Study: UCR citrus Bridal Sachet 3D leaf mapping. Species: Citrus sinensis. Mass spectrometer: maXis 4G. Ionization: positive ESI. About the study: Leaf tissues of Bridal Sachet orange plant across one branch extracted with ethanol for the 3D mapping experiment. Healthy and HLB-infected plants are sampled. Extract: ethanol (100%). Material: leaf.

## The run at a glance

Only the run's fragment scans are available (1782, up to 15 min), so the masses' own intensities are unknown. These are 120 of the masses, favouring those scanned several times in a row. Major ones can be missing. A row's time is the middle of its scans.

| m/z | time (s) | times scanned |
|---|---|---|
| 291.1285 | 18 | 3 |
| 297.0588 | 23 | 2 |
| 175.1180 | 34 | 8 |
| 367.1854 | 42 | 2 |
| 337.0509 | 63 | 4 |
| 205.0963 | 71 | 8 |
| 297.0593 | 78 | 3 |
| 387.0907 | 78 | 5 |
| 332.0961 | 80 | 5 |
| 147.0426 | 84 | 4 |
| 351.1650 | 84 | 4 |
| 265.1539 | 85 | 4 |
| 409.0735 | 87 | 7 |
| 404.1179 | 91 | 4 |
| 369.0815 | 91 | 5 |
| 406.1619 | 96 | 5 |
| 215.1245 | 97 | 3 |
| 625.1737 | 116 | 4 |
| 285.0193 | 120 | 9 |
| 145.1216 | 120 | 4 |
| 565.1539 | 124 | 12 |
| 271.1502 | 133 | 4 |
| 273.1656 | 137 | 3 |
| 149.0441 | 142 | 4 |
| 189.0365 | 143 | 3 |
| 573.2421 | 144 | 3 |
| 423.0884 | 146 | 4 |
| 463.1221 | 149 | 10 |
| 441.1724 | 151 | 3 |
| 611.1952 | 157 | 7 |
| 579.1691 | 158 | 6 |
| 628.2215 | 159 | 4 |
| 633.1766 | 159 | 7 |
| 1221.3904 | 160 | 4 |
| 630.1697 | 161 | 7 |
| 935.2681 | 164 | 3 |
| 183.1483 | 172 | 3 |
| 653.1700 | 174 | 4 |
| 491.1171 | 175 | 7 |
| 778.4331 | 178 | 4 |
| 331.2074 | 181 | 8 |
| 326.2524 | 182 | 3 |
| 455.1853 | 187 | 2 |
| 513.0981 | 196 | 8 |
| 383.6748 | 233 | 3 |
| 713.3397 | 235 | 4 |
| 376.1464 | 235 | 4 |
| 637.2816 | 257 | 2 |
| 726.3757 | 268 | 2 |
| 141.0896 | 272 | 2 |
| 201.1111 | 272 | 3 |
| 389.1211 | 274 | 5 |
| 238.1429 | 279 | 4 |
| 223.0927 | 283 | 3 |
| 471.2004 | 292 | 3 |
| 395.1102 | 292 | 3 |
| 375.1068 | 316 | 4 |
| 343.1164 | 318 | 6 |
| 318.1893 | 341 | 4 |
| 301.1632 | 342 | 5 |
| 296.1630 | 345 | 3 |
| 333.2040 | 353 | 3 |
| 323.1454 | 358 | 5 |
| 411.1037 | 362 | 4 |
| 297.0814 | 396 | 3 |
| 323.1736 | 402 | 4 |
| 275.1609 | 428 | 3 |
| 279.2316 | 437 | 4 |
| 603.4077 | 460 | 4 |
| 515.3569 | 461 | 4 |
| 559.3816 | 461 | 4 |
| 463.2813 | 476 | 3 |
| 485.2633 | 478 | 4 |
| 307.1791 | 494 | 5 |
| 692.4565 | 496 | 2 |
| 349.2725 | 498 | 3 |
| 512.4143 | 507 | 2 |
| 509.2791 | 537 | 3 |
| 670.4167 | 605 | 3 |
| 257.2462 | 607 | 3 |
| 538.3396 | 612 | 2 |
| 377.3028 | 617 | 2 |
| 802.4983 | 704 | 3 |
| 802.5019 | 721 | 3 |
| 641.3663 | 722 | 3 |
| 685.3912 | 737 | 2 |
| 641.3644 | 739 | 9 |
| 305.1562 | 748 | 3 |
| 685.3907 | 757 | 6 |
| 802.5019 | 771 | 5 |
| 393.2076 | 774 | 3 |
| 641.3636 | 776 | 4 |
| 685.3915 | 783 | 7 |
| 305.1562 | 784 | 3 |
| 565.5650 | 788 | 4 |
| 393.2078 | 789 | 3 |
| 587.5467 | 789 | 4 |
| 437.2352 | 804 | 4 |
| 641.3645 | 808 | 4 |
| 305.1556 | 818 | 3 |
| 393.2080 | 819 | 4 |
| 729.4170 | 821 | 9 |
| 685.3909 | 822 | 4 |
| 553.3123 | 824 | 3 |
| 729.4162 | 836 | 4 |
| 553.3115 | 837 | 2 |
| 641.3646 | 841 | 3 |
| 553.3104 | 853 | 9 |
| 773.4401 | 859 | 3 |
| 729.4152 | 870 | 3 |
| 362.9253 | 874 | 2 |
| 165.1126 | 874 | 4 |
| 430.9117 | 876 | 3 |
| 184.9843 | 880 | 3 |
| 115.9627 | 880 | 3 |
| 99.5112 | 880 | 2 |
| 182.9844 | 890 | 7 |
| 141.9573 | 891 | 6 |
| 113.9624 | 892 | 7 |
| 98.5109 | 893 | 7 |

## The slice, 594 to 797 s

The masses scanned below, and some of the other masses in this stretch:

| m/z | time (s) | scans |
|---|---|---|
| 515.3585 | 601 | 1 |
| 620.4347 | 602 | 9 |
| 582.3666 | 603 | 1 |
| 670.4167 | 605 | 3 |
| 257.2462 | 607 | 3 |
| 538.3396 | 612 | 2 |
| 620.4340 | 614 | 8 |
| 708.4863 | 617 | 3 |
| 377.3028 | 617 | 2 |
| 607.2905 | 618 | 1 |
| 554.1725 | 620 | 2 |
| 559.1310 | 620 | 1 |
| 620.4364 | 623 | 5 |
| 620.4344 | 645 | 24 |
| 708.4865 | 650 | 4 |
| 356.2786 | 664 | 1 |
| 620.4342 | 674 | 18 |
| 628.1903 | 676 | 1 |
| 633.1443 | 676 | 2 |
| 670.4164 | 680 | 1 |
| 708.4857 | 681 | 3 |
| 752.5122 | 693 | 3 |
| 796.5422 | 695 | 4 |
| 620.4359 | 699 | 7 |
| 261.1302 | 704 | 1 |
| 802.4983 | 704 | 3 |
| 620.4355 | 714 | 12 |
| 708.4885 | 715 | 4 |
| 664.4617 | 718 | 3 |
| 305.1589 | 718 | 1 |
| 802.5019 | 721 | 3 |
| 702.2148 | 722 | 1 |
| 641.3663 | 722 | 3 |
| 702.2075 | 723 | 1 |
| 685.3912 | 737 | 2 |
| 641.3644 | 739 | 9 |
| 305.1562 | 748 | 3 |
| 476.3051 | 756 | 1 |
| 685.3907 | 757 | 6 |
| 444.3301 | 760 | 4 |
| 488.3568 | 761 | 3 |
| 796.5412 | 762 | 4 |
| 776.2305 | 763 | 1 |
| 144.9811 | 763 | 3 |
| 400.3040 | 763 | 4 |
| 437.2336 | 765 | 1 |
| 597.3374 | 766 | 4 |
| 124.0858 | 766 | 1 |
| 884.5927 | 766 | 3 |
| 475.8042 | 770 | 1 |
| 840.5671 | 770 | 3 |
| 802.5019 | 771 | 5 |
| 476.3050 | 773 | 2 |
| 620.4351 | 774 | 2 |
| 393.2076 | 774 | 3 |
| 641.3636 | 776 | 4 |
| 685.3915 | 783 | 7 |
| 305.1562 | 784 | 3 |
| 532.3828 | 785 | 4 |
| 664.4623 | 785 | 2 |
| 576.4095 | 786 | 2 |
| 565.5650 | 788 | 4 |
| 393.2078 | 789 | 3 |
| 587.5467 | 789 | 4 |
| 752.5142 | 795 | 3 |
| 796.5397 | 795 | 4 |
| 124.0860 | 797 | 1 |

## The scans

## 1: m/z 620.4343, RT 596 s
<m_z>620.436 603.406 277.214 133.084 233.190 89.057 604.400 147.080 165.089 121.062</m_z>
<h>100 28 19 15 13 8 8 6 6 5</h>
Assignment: Composition C32H62NO10+; not identified further. Likely class: Phenol ethers.
Peak formulas, by exact mass: 620.436 = precursor; 604.400 = C31H58NO10+ (loss of CH4); 603.406 = C32H59O10+ (loss of NH3); 277.214 = C18H29O2+; 233.190 = C16H25O+; 147.080 = C10H11O+

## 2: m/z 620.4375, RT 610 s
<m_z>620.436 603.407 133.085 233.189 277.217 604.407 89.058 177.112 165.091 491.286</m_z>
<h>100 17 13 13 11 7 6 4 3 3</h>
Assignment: Composition C32H62NO10+; not identified further.
Peak formulas, by exact mass: 620.436 = precursor; 604.407 = C31H58NO10+ (loss of CH4); 603.407 = C32H59O10+ (loss of NH3); 233.189 = C16H25O+; 177.112 = C8H17O4+; 165.091 = C10H13O2+; 133.085 = C6H13O3+; 89.058 = C4H9O2+

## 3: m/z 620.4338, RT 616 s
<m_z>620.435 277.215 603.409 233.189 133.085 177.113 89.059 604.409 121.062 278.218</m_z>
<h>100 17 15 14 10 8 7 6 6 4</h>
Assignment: Composition C32H62NO10+; not identified further. Likely class: Benzene and substituted derivatives.
Peak formulas, by exact mass: 603.409 = C32H59O10+ (loss of NH3); 277.215 = C18H29O2+; 233.189 = C16H25O+; 177.113 = C11H15NO+•; 133.085 = C6H13O3+; 89.059 = C4H9O2+

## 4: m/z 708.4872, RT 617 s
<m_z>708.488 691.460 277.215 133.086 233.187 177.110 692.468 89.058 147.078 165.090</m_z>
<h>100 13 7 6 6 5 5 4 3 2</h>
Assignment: Likely formula C36H66O12 ([M+NH4]+, ion C36H70NO12+).
Peak formulas, by exact mass: 708.488 = precursor; 691.460 = C36H67O12+ (loss of NH3); 277.215 = C18H29O2+; 165.090 = C10H13O2+; 133.086 = C6H13O3+; 89.058 = C4H9O2+
Possible structures for C36H66O12 [M+NH4]+ (probability): 51% Octoxynol-11, CC(C)(C)CC(C)(C)c1ccc(OCCOCCOCCOCCOCCOCCOCCOCCOCCOCCOCCO)cc1; 11% CCCCCCCCc1ccc(OCCOCCOCCOCCOCCOCCOCCOCCOCCOCCOCCO)cc1; 38% not listed

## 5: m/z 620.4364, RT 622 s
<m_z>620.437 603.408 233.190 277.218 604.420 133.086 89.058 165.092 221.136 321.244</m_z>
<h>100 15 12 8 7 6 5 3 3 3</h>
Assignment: Composition C32H62NO10+; not identified further.
Peak formulas, by exact mass: 620.437 = precursor; 603.408 = C32H59O10+ (loss of NH3); 321.244 = C23H31N+•; 233.190 = C16H25O+; 221.136 = C10H21O5+; 133.086 = C6H13O3+; 89.058 = C4H9O2+

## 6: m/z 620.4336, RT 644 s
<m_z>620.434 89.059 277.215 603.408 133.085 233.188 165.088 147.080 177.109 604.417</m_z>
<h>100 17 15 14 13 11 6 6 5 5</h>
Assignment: Likely formula C32H58O10 ([M+NH4]+, ion C32H62NO10+).
Peak formulas, by exact mass: 620.434 = precursor; 603.408 = C32H59O10+ (loss of NH3); 277.215 = C18H29O2+; 233.188 = C16H25O+; 147.080 = C10H11O+; 133.085 = C6H13O3+; 89.059 = C4H9O2+
Possible structures for C32H58O10 [M+NH4]+ (probability): 44% CCCCCCCCc1ccc(OCCOCCOCCOCCOCCOCCOCCOCCOCCO)cc1; 24% Igepal CA, CC(C)(C)CC(C)(C)c1ccc(OCCOCCOCCOCCOCCOCCOCCOCCOCCO)cc1; 3% CCCCCCCCc1ccccc1OCCOCCOCCOCCOCCOCCOCCOCCOCCO; 29% not listed

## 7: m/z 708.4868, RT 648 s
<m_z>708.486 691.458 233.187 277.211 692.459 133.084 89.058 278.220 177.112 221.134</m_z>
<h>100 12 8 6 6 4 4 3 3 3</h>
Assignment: Composition C36H70NO12+; not identified further.
Peak formulas, by exact mass: 708.486 = precursor; 691.458 = C36H67O12+ (loss of NH3); 233.187 = C16H25O+; 177.112 = C8H17O4+; 133.084 = C6H13O3+

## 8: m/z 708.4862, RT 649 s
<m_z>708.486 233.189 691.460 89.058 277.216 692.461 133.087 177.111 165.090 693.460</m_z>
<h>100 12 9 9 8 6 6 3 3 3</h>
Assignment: Composition C36H70NO12+; not identified further.
Peak formulas, by exact mass: 708.486 = precursor; 691.460 = C36H67O12+ (loss of NH3); 277.216 = C18H29O2+; 233.189 = C16H25O+; 177.111 = C8H17O4+; 165.090 = C10H13O2+

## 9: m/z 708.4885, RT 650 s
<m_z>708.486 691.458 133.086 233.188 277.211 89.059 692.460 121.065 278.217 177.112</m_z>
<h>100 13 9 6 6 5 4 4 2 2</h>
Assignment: Likely formula C36H66O12 ([M+NH4]+, ion C36H70NO12+).
Peak formulas, by exact mass: 708.486 = precursor; 691.458 = C36H67O12+ (loss of NH3); 233.188 = C16H25O+; 177.112 = C8H17O4+; 133.086 = C6H13O3+; 121.065 = C8H9O+; 89.059 = C4H9O2+
Possible structures for C36H66O12 [M+NH4]+ (probability): 51% Octoxynol-11, CC(C)(C)CC(C)(C)c1ccc(OCCOCCOCCOCCOCCOCCOCCOCCOCCOCCOCCO)cc1; 11% CCCCCCCCc1ccc(OCCOCCOCCOCCOCCOCCOCCOCCOCCOCCOCCO)cc1; 38% not listed

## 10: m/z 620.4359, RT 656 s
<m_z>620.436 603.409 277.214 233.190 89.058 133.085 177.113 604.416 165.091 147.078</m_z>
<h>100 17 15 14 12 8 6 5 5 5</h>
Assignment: Composition C32H62NO10+; not identified further. Likely class: Benzene and substituted derivatives.
Peak formulas, by exact mass: 620.436 = precursor; 603.409 = C32H59O10+ (loss of NH3); 277.214 = C18H29O2+; 233.190 = C16H25O+; 177.113 = C11H15NO+•; 133.085 = C6H13O3+

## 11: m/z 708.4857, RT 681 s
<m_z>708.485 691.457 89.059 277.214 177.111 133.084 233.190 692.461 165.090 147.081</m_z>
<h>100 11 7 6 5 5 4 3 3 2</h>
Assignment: Likely formula C36H66O12 ([M+NH4]+, ion C36H70NO12+).
Peak formulas, by exact mass: 708.485 = precursor; 691.457 = C36H67O12+ (loss of NH3); 277.214 = C18H29O2+; 233.190 = C16H25O+; 177.111 = C8H17O4+; 165.090 = C10H13O2+; 133.084 = C6H13O3+; 89.059 = C4H9O2+
Possible structures for C36H66O12 [M+NH4]+ (probability): 51% Octoxynol-11, CC(C)(C)CC(C)(C)c1ccc(OCCOCCOCCOCCOCCOCCOCCOCCOCCOCCOCCO)cc1; 11% CCCCCCCCc1ccc(OCCOCCOCCOCCOCCOCCOCCOCCOCCOCCOCCO)cc1; 38% not listed

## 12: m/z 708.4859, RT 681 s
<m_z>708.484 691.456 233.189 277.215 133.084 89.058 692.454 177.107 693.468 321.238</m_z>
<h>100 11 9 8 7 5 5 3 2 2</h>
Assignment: Composition C36H70NO12+; not identified further.
Peak formulas, by exact mass: 708.484 = precursor; 692.454 = C35H66NO12+ (loss of CH4); 691.456 = C36H67O12+ (loss of NH3); 277.215 = C18H29O2+; 233.189 = C16H25O+; 133.084 = C6H13O3+

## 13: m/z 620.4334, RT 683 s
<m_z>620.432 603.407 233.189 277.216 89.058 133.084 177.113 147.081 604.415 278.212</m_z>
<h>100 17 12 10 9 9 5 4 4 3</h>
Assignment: Composition C32H62NO10+; not identified further. Likely class: Benzene and substituted derivatives.
Peak formulas, by exact mass: 620.432 = precursor; 603.407 = C32H59O10+ (loss of NH3); 277.216 = C18H29O2+; 233.189 = C16H25O+; 177.113 = C11H15NO+•; 133.084 = C6H13O3+; 89.058 = C4H9O2+

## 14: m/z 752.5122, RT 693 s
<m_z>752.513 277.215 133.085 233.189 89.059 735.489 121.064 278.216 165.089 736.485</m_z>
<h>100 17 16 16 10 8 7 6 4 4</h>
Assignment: Composition C38H74NO13+; not identified further.
Peak formulas, by exact mass: 752.513 = precursor; 736.485 = C37H70NO13+ (loss of CH4); 735.489 = C38H71O13+ (loss of NH3); 277.215 = C18H29O2+; 233.189 = C16H25O+; 165.089 = C10H13O2+; 133.085 = C6H13O3+; 121.064 = C8H9O+; 89.059 = C4H9O2+

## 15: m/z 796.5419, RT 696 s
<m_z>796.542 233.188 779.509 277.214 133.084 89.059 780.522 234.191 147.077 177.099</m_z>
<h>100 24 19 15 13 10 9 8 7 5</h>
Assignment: Composition C40H78NO14+; not identified further.
Peak formulas, by exact mass: 796.542 = precursor; 779.509 = C40H75O14+ (loss of NH3); 277.214 = C18H29O2+; 233.188 = C16H25O+; 89.059 = C4H9O2+

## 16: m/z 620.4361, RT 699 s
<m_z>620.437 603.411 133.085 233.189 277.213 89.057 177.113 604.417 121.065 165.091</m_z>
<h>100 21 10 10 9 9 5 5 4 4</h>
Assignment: Composition C32H62NO10+; not identified further. Likely class: Benzene and substituted derivatives.
Peak formulas, by exact mass: 620.437 = precursor; 603.411 = C32H59O10+ (loss of NH3); 277.213 = C18H29O2+; 233.189 = C16H25O+; 177.113 = C11H15NO+•; 165.091 = C10H13O2+; 133.085 = C6H13O3+; 121.065 = C8H9O+

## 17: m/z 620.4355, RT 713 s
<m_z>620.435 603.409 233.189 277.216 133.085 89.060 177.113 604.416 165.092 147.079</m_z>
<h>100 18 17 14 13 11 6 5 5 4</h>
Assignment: Composition C32H62NO10+; not identified further. Likely class: Benzene and substituted derivatives.
Peak formulas, by exact mass: 620.435 = precursor; 603.409 = C32H59O10+ (loss of NH3); 277.216 = C18H29O2+; 233.189 = C16H25O+; 177.113 = C11H15NO+•; 147.079 = C10H11O+; 133.085 = C6H13O3+; 89.060 = C4H9O2+

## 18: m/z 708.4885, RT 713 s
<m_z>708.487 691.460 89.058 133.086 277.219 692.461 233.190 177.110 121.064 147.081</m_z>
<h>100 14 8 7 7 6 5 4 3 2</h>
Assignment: Likely formula C36H66O12 ([M+NH4]+, ion C36H70NO12+).
Peak formulas, by exact mass: 708.487 = precursor; 691.460 = C36H67O12+ (loss of NH3); 233.190 = C16H25O+; 177.110 = C8H17O4+; 147.081 = C10H11O+; 121.064 = C8H9O+
Possible structures for C36H66O12 [M+NH4]+ (probability): 51% Octoxynol-11, CC(C)(C)CC(C)(C)c1ccc(OCCOCCOCCOCCOCCOCCOCCOCCOCCOCCOCCO)cc1; 11% CCCCCCCCc1ccc(OCCOCCOCCOCCOCCOCCOCCOCCOCCOCCOCCO)cc1; 38% not listed

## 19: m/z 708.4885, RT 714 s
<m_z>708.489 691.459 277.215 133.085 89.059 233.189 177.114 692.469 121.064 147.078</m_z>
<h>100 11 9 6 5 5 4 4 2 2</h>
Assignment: Composition C36H70NO12+; not identified further.
Peak formulas, by exact mass: 708.489 = precursor; 691.459 = C36H67O12+ (loss of NH3); 277.215 = C18H29O2+; 233.189 = C16H25O+; 177.114 = C11H15NO+•; 133.085 = C6H13O3+; 121.064 = C8H9O+; 89.059 = C4H9O2+

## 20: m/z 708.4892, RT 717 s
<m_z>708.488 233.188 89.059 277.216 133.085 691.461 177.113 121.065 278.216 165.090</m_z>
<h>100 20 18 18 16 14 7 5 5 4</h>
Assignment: Composition C36H70NO12+; not identified further.
Peak formulas, by exact mass: 708.488 = precursor; 691.461 = C36H67O12+ (loss of NH3); 277.216 = C18H29O2+; 233.188 = C16H25O+; 177.113 = C11H15NO+•; 165.090 = C10H13O2+; 133.085 = C6H13O3+; 121.065 = C8H9O+; 89.059 = C4H9O2+

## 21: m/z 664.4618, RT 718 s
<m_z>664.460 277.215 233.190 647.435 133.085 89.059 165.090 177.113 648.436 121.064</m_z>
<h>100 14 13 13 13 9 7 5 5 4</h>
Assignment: Composition C34H66NO11+; not identified further. Likely class: Benzene and substituted derivatives.
Peak formulas, by exact mass: 664.460 = precursor; 647.435 = C34H63O11+ (loss of NH3); 277.215 = C18H29O2+; 233.190 = C16H25O+; 177.113 = C11H15NO+•; 165.090 = C10H13O2+; 133.085 = C6H13O3+; 121.064 = C8H9O+; 89.059 = C4H9O2+

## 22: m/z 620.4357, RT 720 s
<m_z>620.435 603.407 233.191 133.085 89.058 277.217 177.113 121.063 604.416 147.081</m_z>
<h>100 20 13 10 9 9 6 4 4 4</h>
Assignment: Composition C32H62NO10+; not identified further. Likely class: Benzene and substituted derivatives.
Peak formulas, by exact mass: 620.435 = precursor; 603.407 = C32H59O10+ (loss of NH3); 177.113 = C11H15NO+•; 147.081 = C10H11O+; 133.085 = C6H13O3+; 121.063 = C8H9O+

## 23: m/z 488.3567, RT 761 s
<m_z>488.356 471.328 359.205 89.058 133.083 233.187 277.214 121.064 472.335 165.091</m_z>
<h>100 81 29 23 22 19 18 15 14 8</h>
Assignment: Likely CC(C)(C)CC(C)(C)c1ccc(OCCOCCOCCOCCOCCOCCO)cc1 (C26H46O7, [M+NH4]+).
Peak formulas, by exact mass: 488.356 = precursor; 471.328 = C26H47O7+ (loss of NH3); 359.205 = C18H31O7+ (loss of C8H19N); 233.187 = C16H25O+; 165.091 = C10H13O2+; 121.064 = C8H9O+
Possible structures for C26H46O7 [M+NH4]+ (probability): 76% CC(C)(C)CC(C)(C)c1ccc(OCCOCCOCCOCCOCCOCCO)cc1; 24% not listed

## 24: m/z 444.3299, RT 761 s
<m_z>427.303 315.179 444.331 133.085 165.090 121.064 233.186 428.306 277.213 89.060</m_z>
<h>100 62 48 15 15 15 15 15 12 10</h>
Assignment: [M+NH4]+ of C24H42O6; a weak lead is CC(C)(C)CC(C)(C)c1ccc(OCCOCCOCCOCCOCCO)cc1 or something close to it.
Peak formulas, by exact mass: 444.331 = precursor; 427.303 = C24H43O6+ (loss of NH3); 315.179 = C16H27O6+ (loss of C8H19N); 165.090 = C10H13O2+; 121.064 = C8H9O+
Possible structures for C24H42O6 [M+NH4]+ (probability): 42% CC(C)(C)CC(C)(C)c1ccc(OCCOCCOCCOCCOCCO)cc1; 58% not listed

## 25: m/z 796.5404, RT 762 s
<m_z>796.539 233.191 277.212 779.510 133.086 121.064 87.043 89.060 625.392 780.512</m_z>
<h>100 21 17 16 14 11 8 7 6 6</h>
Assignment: Composition C40H78NO14+; not identified further. This scan alone may not settle the call.

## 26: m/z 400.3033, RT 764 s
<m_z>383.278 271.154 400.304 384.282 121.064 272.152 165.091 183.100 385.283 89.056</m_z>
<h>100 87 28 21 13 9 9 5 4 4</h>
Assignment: [M+NH4]+ of C22H38O5; best candidate, uncertain: Triton X-45(n=4), CC(C)(C)CC(C)(C)c1ccc(OCCOCCOCCOCCO)cc1. Likely class: Benzene and substituted derivatives.
Peak formulas, by exact mass: 400.304 = precursor; 383.278 = C22H39O5+ (loss of NH3); 271.154 = C14H23O5+ (loss of C8H19N); 183.100 = C10H15O3+; 165.091 = C10H13O2+; 121.064 = C8H9O+
Possible structures for C22H38O5 [M+NH4]+ (probability): 67% Triton X-45(n=4), CC(C)(C)CC(C)(C)c1ccc(OCCOCCOCCOCCO)cc1; 3% CCCCCC(C)(C)c1ccc(OCCOCCOCCOCCO)cc1; 30% not listed

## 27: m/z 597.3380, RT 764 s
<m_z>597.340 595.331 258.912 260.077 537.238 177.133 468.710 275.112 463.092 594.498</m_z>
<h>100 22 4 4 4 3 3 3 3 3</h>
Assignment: Best ion formula, uncertain: C30H54KO9+. Another ion of the same compound would help confirm this.

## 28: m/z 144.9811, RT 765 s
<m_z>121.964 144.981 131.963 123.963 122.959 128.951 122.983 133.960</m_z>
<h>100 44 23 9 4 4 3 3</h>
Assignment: Likely inorganic or metal-containing ion.

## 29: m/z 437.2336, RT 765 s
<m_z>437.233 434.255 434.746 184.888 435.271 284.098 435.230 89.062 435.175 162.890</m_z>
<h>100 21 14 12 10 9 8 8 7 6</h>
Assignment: Best ion formula, uncertain: C18H38NaO10+. Another ion of the same compound would help confirm this.

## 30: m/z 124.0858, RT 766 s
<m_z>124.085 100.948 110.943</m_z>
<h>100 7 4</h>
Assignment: Best ion formula, uncertain: C6H10N3+. This scan alone may not settle the call.

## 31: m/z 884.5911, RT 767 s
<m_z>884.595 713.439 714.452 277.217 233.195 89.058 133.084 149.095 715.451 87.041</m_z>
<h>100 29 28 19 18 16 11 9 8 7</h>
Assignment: Fragments with one fitting formula: 89.058 C4H9O2+. Often a marker: 89.058 (polyethylene glycol unit); isomers are possible.

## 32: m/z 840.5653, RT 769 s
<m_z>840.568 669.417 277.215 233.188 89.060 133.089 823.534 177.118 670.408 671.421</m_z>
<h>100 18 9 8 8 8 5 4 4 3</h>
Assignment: Likely formula C42H78O15 ([M+NH4]+, ion C42H82NO15+). This scan alone may not settle the call.
Peak formulas, by exact mass: 840.568 = precursor; 823.534 = C42H79O15+ (loss of NH3); 277.215 = C18H29O2+; 233.188 = C16H25O+; 89.060 = C4H9O2+
Possible structures for C42H78O15 [M+NH4]+ (probability): 25% Triton X-100.14, CC(C)(C)CC(C)(C)c1ccc(OCCOCCOCCOCCOCCOCCOCCOCCOCCOCCOCCOCCOCCOCCO)cc1; 14% CCCCCCCCc1ccc(OCCOCCOCCOCCOCCOCCOCCOCCOCCOCCOCCOCCOCCOCCO)cc1; 61% not listed

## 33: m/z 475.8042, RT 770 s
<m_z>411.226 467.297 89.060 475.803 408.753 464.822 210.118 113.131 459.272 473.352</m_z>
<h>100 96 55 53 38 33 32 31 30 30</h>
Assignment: Fragments with one fitting formula: 113.131 C8H17+, 89.060 C4H9O2+. Often a marker: 89.060 (polyethylene glycol unit); isomers are possible.

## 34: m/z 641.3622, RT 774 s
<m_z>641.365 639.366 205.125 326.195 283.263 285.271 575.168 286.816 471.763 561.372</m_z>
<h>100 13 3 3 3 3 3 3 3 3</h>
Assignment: Composition C32H58KO10+; not identified further. Another ion of the same compound would help confirm this.

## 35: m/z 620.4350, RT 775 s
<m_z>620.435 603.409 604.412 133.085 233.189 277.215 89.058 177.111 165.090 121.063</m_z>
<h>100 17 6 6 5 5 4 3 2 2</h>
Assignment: [M+NH4]+ of C32H58O10; best candidate, uncertain: Igepal CA, CC(C)(C)CC(C)(C)c1ccc(OCCOCCOCCOCCOCCOCCOCCOCCOCCO)cc1.
Peak formulas, by exact mass: 620.435 = precursor; 603.409 = C32H59O10+ (loss of NH3); 277.215 = C18H29O2+; 233.189 = C16H25O+; 177.111 = C8H17O4+; 165.090 = C10H13O2+; 133.085 = C6H13O3+
Possible structures for C32H58O10 [M+NH4]+ (probability): 60% Igepal CA, CC(C)(C)CC(C)(C)c1ccc(OCCOCCOCCOCCOCCOCCOCCOCCOCCO)cc1; 13% CCCCCCCCc1ccc(OCCOCCOCCOCCOCCOCCOCCOCCOCCO)cc1; 27% not listed

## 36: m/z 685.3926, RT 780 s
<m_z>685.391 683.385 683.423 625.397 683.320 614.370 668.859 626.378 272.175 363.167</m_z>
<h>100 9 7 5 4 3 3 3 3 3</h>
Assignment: Likely siloxane background ion. This scan alone may not settle the call.

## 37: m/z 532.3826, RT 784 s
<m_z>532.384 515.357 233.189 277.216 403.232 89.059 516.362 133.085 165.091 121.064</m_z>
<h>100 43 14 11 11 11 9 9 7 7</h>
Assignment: Likely CC(C)(C)CC(C)(C)c1ccc(OCCOCCOCCOCCOCCOCCOCCO)cc1 (C28H50O8, [M+NH4]+). Likely class: Benzene and substituted derivatives.
Peak formulas, by exact mass: 532.384 = precursor; 515.357 = C28H51O8+ (loss of NH3); 403.232 = C20H35O8+ (loss of C8H19N); 277.216 = C18H29O2+; 233.189 = C16H25O+; 165.091 = C10H13O2+; 121.064 = C8H9O+
Possible structures for C28H50O8 [M+NH4]+ (probability): 76% CC(C)(C)CC(C)(C)c1ccc(OCCOCCOCCOCCOCCOCCOCCO)cc1; 4% CCCCCC(C)(C)c1ccc(OCCOCCOCCOCCOCCOCCOCCO)cc1; 20% not listed

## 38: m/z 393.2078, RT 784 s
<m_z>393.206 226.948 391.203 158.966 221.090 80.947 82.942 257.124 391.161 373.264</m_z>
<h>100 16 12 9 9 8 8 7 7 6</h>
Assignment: Best ion formula, uncertain: C16H34NaO9+. Another ion of the same compound would help confirm this.

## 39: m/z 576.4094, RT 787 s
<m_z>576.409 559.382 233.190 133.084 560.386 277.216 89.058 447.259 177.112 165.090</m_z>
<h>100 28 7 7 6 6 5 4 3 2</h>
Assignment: Likely Anapoe-X-114, CC(C)(C)CC(C)(C)c1ccc(OCCOCCOCCOCCOCCOCCOCCOCCO)cc1 (C30H54O9, [M+NH4]+). Likely class: Benzene and substituted derivatives.
Peak formulas, by exact mass: 576.409 = precursor; 559.382 = C30H55O9+ (loss of NH3); 447.259 = C22H39O9+ (loss of C8H19N); 277.216 = C18H29O2+; 233.190 = C16H25O+; 177.112 = C8H17O4+; 165.090 = C10H13O2+; 133.084 = C6H13O3+
Possible structures for C30H54O9 [M+NH4]+ (probability): 75% Anapoe-X-114, CC(C)(C)CC(C)(C)c1ccc(OCCOCCOCCOCCOCCOCCOCCOCCO)cc1; 4% CCCCCCCCc1ccc(OCCOCCOCCOCCOCCOCCOCCOCCO)cc1; 21% not listed

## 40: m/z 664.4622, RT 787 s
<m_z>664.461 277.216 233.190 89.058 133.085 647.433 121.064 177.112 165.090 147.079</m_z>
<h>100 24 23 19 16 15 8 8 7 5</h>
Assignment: [M+NH4]+ of C34H62O11; a weak lead is Oxtoxynol-10, CC(C)(C)CC(C)(C)c1ccc(OCCOCCOCCOCCOCCOCCOCCOCCOCCOCCO)cc1 or something close to it.
Peak formulas, by exact mass: 664.461 = precursor; 647.433 = C34H63O11+ (loss of NH3); 277.216 = C18H29O2+; 233.190 = C16H25O+; 177.112 = C8H17O4+; 165.090 = C10H13O2+; 147.079 = C10H11O+; 133.085 = C6H13O3+; 121.064 = C8H9O+
Possible structures for C34H62O11 [M+NH4]+ (probability): 35% Oxtoxynol-10, CC(C)(C)CC(C)(C)c1ccc(OCCOCCOCCOCCOCCOCCOCCOCCOCCOCCO)cc1; 10% CCCCCCCCc1ccc(OCCOCCOCCOCCOCCOCCOCCOCCOCCOCCO)cc1; 55% not listed

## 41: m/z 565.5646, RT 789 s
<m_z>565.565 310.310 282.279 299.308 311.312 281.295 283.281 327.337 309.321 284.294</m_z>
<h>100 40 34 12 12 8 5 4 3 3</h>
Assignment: Likely N-[2-(hexadecanoylamino)ethyl]octadecanamide, CCCCCCCCCCCCCCCCCC(=O)NCCNC(=O)CCCCCCCCCCCCCCC or a close isomer (C36H72N2O2, [M+H]+). Likely class: Fatty Acyls. This scan alone may not settle the call.
Peak formulas, by exact mass: 565.565 = precursor; 327.337 = C20H43N2O+; 310.310 = C20H40NO+; 284.294 = C18H38NO+; 282.279 = C18H36NO+; 281.295 = C18H37N2+

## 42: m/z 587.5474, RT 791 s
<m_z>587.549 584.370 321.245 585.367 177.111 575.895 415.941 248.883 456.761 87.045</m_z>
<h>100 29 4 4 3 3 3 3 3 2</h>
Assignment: Comes out with scan 41, and together they fit one molecule, C36H72N2O2, as [M+H]+ there and [M+Na]+ here. So this ion is probably C36H72N2NaO2+.

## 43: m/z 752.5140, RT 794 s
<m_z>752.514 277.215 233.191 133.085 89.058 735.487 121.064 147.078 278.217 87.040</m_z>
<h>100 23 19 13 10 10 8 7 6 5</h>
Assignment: Likely formula C38H70O13 ([M+NH4]+, ion C38H74NO13+). This scan alone may not settle the call.
Peak formulas, by exact mass: 752.514 = precursor; 735.487 = C38H71O13+ (loss of NH3); 277.215 = C18H29O2+; 133.085 = C6H13O3+; 121.064 = C8H9O+; 89.058 = C4H9O2+
Possible structures for C38H70O13 [M+NH4]+ (probability): 42% CC(C)(C)CC(C)(C)c1ccc(OCCOCCOCCOCCOCCOCCOCCOCCOCCOCCOCCOCCO)cc1; 12% CCCCCCCCc1ccc(OCCOCCOCCOCCOCCOCCOCCOCCOCCOCCOCCOCCO)cc1; 46% not listed

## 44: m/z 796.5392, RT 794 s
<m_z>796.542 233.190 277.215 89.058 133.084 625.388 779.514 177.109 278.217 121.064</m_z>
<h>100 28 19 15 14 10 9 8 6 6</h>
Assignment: Composition C40H78NO14+; not identified further. This scan alone may not settle the call.

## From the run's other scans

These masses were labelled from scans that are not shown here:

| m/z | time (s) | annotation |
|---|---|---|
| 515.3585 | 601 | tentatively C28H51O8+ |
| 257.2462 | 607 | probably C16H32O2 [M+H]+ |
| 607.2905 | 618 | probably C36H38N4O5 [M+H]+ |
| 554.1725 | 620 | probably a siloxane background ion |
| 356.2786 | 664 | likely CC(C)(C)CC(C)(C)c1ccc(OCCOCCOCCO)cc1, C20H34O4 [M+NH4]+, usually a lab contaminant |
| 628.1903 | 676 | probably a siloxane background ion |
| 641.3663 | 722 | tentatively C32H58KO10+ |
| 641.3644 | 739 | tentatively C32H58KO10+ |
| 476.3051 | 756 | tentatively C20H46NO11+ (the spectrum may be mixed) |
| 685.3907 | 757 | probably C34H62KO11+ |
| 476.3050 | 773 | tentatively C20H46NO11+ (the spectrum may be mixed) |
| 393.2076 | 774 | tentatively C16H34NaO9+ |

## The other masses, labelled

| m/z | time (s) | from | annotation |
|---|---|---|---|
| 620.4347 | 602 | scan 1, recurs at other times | C32H62NO10+ (perhaps background, or a peak's tail) |
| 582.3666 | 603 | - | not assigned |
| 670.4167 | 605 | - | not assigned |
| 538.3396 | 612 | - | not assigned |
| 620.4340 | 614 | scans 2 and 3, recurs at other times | C32H62NO10+ (perhaps background, or a peak's tail) |
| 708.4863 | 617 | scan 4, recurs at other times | probably C36H66O12 [M+NH4]+ (perhaps background, or a peak's tail) |
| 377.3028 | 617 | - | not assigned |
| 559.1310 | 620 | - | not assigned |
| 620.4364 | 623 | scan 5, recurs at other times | C32H62NO10+ (perhaps background, or a peak's tail) |
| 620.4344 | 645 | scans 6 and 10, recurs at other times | probably C32H58O10 [M+NH4]+ (perhaps background, or a peak's tail) |
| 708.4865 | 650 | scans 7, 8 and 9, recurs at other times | probably C36H66O12 [M+NH4]+ (perhaps background, or a peak's tail) |
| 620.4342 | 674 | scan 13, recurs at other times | C32H62NO10+ (perhaps background, or a peak's tail) |
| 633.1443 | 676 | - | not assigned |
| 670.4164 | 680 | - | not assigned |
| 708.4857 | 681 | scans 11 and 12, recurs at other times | probably C36H66O12 [M+NH4]+ (perhaps background, or a peak's tail) |
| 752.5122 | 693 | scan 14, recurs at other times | C38H74NO13+ (perhaps background, or a peak's tail) |
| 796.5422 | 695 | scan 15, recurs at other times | C40H78NO14+ (perhaps background, or a peak's tail) |
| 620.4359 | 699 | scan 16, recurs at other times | C32H62NO10+ (perhaps background, or a peak's tail) |
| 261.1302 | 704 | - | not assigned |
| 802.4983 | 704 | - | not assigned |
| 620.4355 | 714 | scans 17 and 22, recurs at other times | C32H62NO10+ (perhaps background, or a peak's tail) |
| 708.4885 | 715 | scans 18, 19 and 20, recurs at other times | probably C36H66O12 [M+NH4]+ (perhaps background, or a peak's tail) |
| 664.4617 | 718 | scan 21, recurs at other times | C34H66NO11+ (perhaps background, or a peak's tail) |
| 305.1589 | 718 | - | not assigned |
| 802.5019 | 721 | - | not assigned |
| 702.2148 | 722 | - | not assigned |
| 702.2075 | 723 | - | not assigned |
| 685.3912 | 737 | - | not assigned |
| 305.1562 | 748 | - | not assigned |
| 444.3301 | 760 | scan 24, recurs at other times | tentatively CC(C)(C)CC(C)(C)c1ccc(OCCOCCOCCOCCOCCO)cc1 or an isomer, C24H42O6 [M+NH4]+, usually a lab contaminant (perhaps background, or a peak's tail) |
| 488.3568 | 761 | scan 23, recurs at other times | likely CC(C)(C)CC(C)(C)c1ccc(OCCOCCOCCOCCOCCOCCO)cc1, C26H46O7 [M+NH4]+, usually a lab contaminant (perhaps background, or a peak's tail) |
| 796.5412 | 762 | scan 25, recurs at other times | probably C40H78NO14+ (perhaps background, or a peak's tail) |
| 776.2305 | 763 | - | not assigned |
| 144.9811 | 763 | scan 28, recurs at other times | probably an inorganic or metal-containing ion (perhaps background, or a peak's tail) |
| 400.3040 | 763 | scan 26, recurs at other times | tentatively Triton X-45(n=4), C22H38O5 [M+NH4]+, usually a lab contaminant (perhaps background, or a peak's tail) |
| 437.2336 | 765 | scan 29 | tentatively C18H38NaO10+ |
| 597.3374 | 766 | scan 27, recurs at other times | tentatively C30H54KO9+ (perhaps background, or a peak's tail) |
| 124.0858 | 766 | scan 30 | tentatively C6H10N3+ |
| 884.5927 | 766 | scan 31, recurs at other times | not assigned (perhaps background, or a peak's tail) |
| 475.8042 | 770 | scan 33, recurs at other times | not assigned (perhaps background, or a peak's tail) |
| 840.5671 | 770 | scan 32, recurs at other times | probably C42H78O15 [M+NH4]+ (perhaps background, or a peak's tail) |
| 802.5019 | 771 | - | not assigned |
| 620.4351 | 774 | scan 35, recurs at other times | tentatively Igepal CA, C32H58O10 [M+NH4]+, usually a lab contaminant (perhaps background, or a peak's tail) |
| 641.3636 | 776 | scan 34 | probably C32H58KO10+ |
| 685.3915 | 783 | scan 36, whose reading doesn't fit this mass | not assigned |
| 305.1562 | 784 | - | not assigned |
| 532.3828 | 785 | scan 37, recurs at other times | likely CC(C)(C)CC(C)(C)c1ccc(OCCOCCOCCOCCOCCOCCOCCO)cc1, C28H50O8 [M+NH4]+, usually a lab contaminant (perhaps background, or a peak's tail) |
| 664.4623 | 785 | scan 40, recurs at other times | tentatively Oxtoxynol-10 or an isomer, C34H62O11 [M+NH4]+, usually a lab contaminant (perhaps background, or a peak's tail) |
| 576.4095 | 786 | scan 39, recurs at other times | likely Anapoe-X-114, C30H54O9 [M+NH4]+, usually a lab contaminant (perhaps background, or a peak's tail) |
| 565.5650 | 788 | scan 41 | likely N-[2-(hexadecanoylamino)ethyl]octadecanamide or an isomer, C36H72N2O2 [M+H]+, usually a lab contaminant |
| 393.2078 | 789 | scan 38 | tentatively C16H34NaO9+ |
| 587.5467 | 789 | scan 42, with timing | probably [M+Na]+ of the molecule that gives 565.5650 (likely N-[2-(hexadecanoylamino)ethyl]octadecanamide or an isomer), usually a lab contaminant |
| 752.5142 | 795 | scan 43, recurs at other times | probably C38H70O13 [M+NH4]+ (perhaps background, or a peak's tail) |
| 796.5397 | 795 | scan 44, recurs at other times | probably C40H78NO14+ (perhaps background, or a peak's tail) |
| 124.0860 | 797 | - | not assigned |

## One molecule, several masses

- At 788 s, 2 masses probably come from one molecule, likely N-[2-(hexadecanoylamino)ethyl]octadecanamide or an isomer (C36H72N2O2), usually a lab contaminant: 565.5650 [M+H]+ and 587.5467 [M+Na]+.